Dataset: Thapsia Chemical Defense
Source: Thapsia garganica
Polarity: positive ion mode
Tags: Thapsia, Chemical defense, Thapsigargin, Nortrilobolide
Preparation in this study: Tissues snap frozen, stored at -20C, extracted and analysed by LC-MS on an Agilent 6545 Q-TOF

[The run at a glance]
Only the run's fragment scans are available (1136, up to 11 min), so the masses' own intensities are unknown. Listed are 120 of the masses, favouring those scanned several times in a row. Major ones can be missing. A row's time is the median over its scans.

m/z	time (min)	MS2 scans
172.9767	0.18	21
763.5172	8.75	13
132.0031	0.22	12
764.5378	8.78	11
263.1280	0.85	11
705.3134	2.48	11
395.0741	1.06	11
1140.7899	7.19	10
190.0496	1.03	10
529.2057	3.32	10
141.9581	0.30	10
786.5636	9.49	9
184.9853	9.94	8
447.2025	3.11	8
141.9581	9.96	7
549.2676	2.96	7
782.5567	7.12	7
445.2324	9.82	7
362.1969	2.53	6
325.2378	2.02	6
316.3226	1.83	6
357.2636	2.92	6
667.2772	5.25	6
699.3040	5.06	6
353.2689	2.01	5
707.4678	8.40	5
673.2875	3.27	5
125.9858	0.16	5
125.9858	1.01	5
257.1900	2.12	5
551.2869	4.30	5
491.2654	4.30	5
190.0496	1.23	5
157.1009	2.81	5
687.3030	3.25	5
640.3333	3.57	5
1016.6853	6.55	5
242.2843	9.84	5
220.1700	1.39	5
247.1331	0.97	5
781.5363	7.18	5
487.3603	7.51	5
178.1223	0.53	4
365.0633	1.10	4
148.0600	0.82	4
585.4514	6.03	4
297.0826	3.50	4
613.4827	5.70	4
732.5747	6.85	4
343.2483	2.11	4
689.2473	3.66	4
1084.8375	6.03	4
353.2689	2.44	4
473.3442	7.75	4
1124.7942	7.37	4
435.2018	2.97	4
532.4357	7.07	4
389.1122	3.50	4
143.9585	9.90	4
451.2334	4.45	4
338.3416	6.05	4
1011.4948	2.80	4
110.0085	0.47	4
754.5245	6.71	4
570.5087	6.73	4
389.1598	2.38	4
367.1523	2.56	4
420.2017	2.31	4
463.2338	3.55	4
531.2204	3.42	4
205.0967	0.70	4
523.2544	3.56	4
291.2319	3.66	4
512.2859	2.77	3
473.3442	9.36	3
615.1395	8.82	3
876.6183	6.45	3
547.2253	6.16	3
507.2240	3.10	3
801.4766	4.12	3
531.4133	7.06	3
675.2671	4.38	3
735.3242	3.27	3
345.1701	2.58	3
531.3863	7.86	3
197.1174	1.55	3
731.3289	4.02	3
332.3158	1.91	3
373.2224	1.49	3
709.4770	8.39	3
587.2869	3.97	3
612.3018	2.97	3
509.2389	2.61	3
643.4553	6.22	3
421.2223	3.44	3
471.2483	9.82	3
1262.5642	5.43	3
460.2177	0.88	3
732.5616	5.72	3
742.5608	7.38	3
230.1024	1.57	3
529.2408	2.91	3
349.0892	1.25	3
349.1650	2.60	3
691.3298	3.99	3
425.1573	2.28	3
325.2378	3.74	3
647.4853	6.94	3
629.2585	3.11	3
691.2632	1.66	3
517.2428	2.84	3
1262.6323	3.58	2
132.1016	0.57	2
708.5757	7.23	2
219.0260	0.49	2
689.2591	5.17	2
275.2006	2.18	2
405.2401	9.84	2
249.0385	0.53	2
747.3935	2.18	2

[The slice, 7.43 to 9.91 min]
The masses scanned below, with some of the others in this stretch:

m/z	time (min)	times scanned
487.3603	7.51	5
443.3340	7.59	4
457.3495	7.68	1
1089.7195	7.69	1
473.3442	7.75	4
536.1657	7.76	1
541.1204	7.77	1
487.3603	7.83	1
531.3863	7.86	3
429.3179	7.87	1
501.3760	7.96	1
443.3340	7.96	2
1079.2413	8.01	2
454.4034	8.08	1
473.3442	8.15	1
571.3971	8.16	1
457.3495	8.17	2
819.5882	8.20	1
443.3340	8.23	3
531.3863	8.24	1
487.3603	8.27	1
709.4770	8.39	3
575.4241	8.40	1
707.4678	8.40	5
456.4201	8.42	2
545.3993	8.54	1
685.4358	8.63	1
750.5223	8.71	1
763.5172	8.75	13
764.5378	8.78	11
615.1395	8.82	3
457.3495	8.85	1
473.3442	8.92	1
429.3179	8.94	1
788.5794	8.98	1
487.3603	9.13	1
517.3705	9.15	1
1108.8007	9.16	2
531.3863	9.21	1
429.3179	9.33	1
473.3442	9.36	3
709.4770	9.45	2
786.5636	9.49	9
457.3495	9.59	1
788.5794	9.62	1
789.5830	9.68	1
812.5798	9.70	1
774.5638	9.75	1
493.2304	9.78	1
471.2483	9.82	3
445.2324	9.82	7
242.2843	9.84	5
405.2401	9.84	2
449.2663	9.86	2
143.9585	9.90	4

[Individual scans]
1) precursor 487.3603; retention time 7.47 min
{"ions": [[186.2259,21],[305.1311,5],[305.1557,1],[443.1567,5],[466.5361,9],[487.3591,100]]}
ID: Tentative composition C25H52NaO7+. A better scan would help confirm this.

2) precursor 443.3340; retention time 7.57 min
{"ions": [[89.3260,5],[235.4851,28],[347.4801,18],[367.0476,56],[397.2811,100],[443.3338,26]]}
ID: Tentative composition C23H48NaO6+. A better scan would help confirm this. Much of the strong signal is not assigned to this ion.

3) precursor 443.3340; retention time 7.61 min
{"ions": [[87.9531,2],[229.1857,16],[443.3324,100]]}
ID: Tentative composition C23H48NaO6+. A better scan would help confirm this.

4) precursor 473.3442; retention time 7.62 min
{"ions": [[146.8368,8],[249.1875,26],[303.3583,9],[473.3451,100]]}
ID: Tentative composition C24H50NaO7+. A better scan would help confirm this.

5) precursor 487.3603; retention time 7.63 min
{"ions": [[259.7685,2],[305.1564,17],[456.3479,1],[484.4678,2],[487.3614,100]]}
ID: [M+Na]+ of C25H52O7; a weak lead is CCCCCCCCCCCCCOCCOCCOCCOCCOCCOCCO or something close to it. Estimated probability 0.56.

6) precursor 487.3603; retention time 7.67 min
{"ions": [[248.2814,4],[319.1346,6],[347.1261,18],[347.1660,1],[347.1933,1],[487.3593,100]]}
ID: Tentative composition C25H52NaO7+. A better scan would help confirm this.

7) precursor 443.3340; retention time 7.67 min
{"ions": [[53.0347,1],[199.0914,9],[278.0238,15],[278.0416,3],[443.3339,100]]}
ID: Tentative composition C23H48NaO6+. A better scan would help confirm this.

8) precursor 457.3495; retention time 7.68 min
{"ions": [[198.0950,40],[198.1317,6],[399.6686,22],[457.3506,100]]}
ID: Tentative composition C24H50NaO6+. A better scan would help confirm this.

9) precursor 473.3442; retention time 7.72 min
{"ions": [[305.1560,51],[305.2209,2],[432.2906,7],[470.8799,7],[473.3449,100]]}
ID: [M+Na]+ of C24H50O7; probably Hexaethylene glycol monododecyl ether, CCCCCCCCCCCCOCCOCCOCCOCCOCCOCCO or a near isomer. Estimated probability 0.70.

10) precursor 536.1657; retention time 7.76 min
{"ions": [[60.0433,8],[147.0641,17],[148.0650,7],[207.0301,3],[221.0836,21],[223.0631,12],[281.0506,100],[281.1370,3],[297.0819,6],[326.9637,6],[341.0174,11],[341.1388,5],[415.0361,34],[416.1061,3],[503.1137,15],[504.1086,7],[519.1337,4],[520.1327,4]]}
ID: Reads as siloxane background ion. Estimated probability 0.95.

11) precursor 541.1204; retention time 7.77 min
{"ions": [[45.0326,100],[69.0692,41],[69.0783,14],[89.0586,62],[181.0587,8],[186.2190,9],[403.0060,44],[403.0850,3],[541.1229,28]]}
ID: By mass alone: 89.0586 C4H9O2+, 69.0692 C5H9+, 45.0326 C2H5O+. Possible markers: 89.0586 (polyethylene glycol unit).

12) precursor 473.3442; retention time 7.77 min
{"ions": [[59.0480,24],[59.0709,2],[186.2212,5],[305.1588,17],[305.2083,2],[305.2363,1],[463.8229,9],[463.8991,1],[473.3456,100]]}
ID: Tentative composition C24H50NaO7+.

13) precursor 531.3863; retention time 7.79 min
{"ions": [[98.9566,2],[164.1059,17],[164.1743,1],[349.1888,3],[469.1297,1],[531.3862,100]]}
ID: Ion formula C27H56NaO8+; adduct and structure open. Another ion of the same compound would help confirm this.

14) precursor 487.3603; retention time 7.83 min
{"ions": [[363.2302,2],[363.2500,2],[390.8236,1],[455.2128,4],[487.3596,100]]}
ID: Tentative composition C25H52NaO7+. A better scan would help confirm this.

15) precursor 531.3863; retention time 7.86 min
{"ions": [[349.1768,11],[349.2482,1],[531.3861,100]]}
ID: Tentative composition C27H56NaO8+. Another ion of the same compound would help confirm this.

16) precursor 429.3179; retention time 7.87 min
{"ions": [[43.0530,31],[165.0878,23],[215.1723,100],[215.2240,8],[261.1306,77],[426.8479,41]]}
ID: Tentative composition C22H46NaO6+. A better scan would help confirm this. Much of the strong signal is not assigned to this ion.

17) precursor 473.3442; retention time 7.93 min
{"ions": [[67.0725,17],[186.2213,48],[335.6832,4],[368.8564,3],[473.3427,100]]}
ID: Tentative composition C24H50NaO7+. A better scan would help confirm this.

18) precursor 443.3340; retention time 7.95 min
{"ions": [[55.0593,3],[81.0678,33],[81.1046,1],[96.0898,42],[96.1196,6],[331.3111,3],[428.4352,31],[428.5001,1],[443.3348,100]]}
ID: Tentative composition C23H48NaO6+. A better scan would help confirm this.

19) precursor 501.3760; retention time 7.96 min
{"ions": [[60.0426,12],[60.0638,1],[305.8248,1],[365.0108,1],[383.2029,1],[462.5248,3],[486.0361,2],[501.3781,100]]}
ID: Tentative composition C26H54NaO7+. A better scan would help confirm this.

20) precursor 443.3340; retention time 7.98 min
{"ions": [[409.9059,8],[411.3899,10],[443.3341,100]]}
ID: Tentative composition C23H48NaO6+. A better scan would help confirm this.

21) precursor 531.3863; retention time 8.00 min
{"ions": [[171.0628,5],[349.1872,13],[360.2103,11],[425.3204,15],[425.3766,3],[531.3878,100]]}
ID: Ion C27H56NaO8+, likely [M+Na]+ of C27H56O8; structure open. Another ion of the same compound would help confirm this. Estimated probability 0.80.

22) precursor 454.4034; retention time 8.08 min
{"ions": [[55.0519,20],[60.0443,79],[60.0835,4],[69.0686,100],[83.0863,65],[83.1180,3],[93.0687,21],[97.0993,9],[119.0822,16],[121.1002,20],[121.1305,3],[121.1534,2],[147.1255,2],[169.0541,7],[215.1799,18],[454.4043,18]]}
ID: Tentative composition C31H52NO+. A better scan would help confirm this. Estimated probability 0.81.

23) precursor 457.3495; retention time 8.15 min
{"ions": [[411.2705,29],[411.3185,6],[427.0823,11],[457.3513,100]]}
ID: Tentative composition C24H50NaO6+. A better scan would help confirm this.

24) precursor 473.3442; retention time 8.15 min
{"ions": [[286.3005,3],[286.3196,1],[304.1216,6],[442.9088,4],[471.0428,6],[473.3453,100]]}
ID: Tentative composition C24H50NaO7+. A better scan would help confirm this.

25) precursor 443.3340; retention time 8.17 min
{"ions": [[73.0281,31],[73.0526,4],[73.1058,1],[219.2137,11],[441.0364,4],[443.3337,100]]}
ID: Tentative composition C23H48NaO6+. A better scan would help confirm this. Estimated probability 0.77.
Ranked candidates for C23H48O6 [M+Na]+:
- 2-[2-[2-[2-(2-tridecoxyethoxy)ethoxy]ethoxy]ethoxy]ethanol, CCCCCCCCCCCCCOCCOCCOCCOCCOCCO: 0.19
- something else: 0.81

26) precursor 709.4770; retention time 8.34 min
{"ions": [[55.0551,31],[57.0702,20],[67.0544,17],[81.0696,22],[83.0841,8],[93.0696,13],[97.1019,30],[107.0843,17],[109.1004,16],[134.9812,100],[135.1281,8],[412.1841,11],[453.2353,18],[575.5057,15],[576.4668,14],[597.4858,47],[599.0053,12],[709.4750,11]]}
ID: Ion C38H71NaO8P+, likely [M+Na]+ of C38H71O8P; structure open. Estimated probability 0.89.

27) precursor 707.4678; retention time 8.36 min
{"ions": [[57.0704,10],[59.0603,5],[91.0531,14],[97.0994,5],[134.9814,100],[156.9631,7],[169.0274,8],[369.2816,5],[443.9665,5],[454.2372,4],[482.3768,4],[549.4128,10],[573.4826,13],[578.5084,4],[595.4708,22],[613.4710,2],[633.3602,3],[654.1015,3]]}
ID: By mass alone: 59.0603 C2H7N2+, 57.0704 C4H9+.

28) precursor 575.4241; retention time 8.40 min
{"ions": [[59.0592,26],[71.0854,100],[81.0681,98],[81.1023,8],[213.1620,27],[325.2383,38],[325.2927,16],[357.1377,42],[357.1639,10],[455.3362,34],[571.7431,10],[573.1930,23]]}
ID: By mass alone: 71.0854 C5H11+, 59.0592 C2H7N2+.

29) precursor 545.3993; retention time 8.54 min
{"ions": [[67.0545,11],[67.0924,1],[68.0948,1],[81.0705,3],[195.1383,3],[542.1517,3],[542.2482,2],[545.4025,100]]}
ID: Ranked ion formulas (unconfirmed): C37H53O3+ 0.23. By mass alone: 81.0705 C6H9+, 67.0545 C5H7+.

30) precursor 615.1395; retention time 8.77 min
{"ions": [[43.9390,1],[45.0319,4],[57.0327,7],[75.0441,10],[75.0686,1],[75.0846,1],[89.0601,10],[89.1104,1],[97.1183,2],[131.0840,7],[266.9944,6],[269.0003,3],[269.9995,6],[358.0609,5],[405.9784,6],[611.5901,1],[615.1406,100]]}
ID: By mass alone: 89.0601 C4H9O2+, 75.0441 C3H7O2+, 57.0327 C3H5O+. Possible markers: 89.0601 (polyethylene glycol unit).

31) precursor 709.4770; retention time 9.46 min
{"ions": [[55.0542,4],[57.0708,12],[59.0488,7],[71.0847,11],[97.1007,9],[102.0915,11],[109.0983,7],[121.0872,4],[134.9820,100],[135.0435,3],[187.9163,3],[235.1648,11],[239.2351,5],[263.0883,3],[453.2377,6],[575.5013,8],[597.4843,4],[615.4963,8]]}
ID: Ion C38H71NaO8P+, likely [M+Na]+ of C38H71O8P; structure open. Estimated probability 0.91.

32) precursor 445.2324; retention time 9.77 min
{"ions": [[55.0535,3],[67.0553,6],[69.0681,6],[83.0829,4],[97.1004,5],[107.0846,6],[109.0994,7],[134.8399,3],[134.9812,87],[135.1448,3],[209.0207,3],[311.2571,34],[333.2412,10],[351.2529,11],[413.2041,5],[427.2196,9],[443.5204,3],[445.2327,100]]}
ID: Ion C20H39NaO7P+, likely [M+Na]+ of C20H39O7P; structure open. Estimated probability 0.89. Likely class: Glycerophospholipids.
Ranked candidates for C20H39O7P [M+Na]+:
- CCCCCCC=CCCCCCCCC(=O)OCC(O)COP(=O)(O)OC (in silico): 0.17
- something else: 0.83

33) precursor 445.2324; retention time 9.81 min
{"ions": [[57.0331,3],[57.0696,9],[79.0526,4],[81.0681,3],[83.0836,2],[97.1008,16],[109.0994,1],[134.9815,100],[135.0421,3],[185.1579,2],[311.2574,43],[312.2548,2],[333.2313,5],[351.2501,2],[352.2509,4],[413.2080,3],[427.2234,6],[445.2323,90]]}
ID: Ion C20H39NaO7P+, likely [M+Na]+ of C20H39O7P; structure open. Estimated probability 0.95.
Ranked candidates for C20H39O7P [M+Na]+:
- CCCCCCC=CCCCCCCCC(=O)OCC(O)COP(=O)(O)OC (in silico): 0.21
- something else: 0.79

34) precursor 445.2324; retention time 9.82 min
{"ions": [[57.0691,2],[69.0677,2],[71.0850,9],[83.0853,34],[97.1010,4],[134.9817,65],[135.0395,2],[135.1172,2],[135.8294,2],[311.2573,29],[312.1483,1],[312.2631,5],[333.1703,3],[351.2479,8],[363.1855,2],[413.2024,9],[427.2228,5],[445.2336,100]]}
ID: Ion C20H39NaO7P+, likely [M+Na]+ of C20H39O7P; structure open. Estimated probability 0.95.
Ranked candidates for C20H39O7P [M+Na]+:
- CCCCCCC=CCCCCCCCC(=O)OCC(O)COP(=O)(O)OC (in silico): 0.21
- something else: 0.79

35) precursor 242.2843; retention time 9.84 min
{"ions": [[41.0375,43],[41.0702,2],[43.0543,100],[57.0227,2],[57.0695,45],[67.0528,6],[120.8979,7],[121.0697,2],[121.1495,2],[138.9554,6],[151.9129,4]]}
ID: Ion formula C16H36N+; adduct and structure open. Estimated probability 1.00. Likely class: Organonitrogen compounds.

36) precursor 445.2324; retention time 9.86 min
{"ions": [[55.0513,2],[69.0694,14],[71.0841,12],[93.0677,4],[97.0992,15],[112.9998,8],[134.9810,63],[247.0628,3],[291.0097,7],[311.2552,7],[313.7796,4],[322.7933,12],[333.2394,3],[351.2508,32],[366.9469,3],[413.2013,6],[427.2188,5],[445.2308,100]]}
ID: Ion C20H39NaO7P+, likely [M+Na]+ of C20H39O7P; structure open. Estimated probability 0.92.
Ranked candidates for C20H39O7P [M+Na]+:
- CCCCCCC=CCCCCCCCC(=O)OCC(O)COP(=O)(O)OC (in silico): 0.21
- something else: 0.79

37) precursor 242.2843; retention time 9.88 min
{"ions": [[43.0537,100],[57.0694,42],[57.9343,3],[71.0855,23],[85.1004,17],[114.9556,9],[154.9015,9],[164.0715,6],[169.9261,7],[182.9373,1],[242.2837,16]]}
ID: Ion formula C16H36N+; adduct and structure open. Estimated probability 1.00. Likely class: Organonitrogen compounds.

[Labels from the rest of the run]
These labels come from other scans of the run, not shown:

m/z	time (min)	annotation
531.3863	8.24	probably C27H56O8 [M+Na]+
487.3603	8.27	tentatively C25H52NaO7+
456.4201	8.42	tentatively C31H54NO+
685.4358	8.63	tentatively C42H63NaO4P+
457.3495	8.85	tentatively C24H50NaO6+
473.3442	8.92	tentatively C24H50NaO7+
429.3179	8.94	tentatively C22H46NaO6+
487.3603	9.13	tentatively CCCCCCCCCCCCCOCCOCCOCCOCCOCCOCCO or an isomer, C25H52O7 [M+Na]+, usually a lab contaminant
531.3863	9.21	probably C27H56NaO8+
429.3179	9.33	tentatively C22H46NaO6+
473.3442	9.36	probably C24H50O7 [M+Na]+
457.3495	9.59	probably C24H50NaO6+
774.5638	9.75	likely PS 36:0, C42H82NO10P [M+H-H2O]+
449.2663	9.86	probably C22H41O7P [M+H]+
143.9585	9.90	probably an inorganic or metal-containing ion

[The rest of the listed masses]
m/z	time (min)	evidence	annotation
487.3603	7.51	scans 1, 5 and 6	tentatively CCCCCCCCCCCCCOCCOCCOCCOCCOCCOCCO or an isomer, C25H52O7 [M+Na]+, usually a lab contaminant
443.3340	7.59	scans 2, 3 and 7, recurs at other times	tentatively C23H48NaO6+ (the spectrum may be mixed) (perhaps background, or a peak's tail)
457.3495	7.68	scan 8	tentatively C24H50NaO6+
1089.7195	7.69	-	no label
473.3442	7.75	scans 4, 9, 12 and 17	likely Hexaethylene glycol monododecyl ether or an isomer, C24H50O7 [M+Na]+, usually a lab contaminant
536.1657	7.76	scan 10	probably a siloxane background ion
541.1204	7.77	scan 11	no label
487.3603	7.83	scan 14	tentatively C25H52NaO7+
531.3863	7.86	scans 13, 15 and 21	probably C27H56O8 [M+Na]+
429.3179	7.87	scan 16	tentatively C22H46NaO6+ (the spectrum may be mixed)
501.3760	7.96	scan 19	tentatively C26H54NaO7+
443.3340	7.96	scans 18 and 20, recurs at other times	tentatively C23H48NaO6+ (perhaps background, or a peak's tail)
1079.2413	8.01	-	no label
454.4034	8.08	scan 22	tentatively C31H52NO+
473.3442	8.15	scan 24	tentatively C24H50NaO7+
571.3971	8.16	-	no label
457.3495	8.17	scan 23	tentatively C24H50NaO6+
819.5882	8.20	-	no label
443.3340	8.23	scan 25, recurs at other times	tentatively C23H48NaO6+ (perhaps background, or a peak's tail)
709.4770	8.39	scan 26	probably C38H71O8P [M+Na]+
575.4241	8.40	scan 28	no label
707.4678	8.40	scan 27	no label
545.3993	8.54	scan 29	no label
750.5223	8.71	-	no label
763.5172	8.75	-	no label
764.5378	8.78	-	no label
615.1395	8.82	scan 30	no label
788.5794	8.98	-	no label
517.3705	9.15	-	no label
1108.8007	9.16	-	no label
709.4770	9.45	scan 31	probably C38H71O8P [M+Na]+
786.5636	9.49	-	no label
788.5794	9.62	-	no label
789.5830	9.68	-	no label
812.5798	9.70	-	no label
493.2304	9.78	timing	probably [M+2Na-H]+ of the molecule that gives 449.2663 (C22H41O7P)
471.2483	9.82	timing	probably [M+Na]+ of the molecule that gives 449.2663 (C22H41O7P)
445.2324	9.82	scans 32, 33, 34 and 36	probably C20H39O7P [M+Na]+
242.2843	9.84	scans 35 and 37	C16H36N+
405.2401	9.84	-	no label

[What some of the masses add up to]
- At 9.86 min, 3 masses probably come from one molecule, C22H41O7P: 449.2663 [M+H]+, 471.2483 [M+Na]+ and 493.2304 [M+2Na-H]+.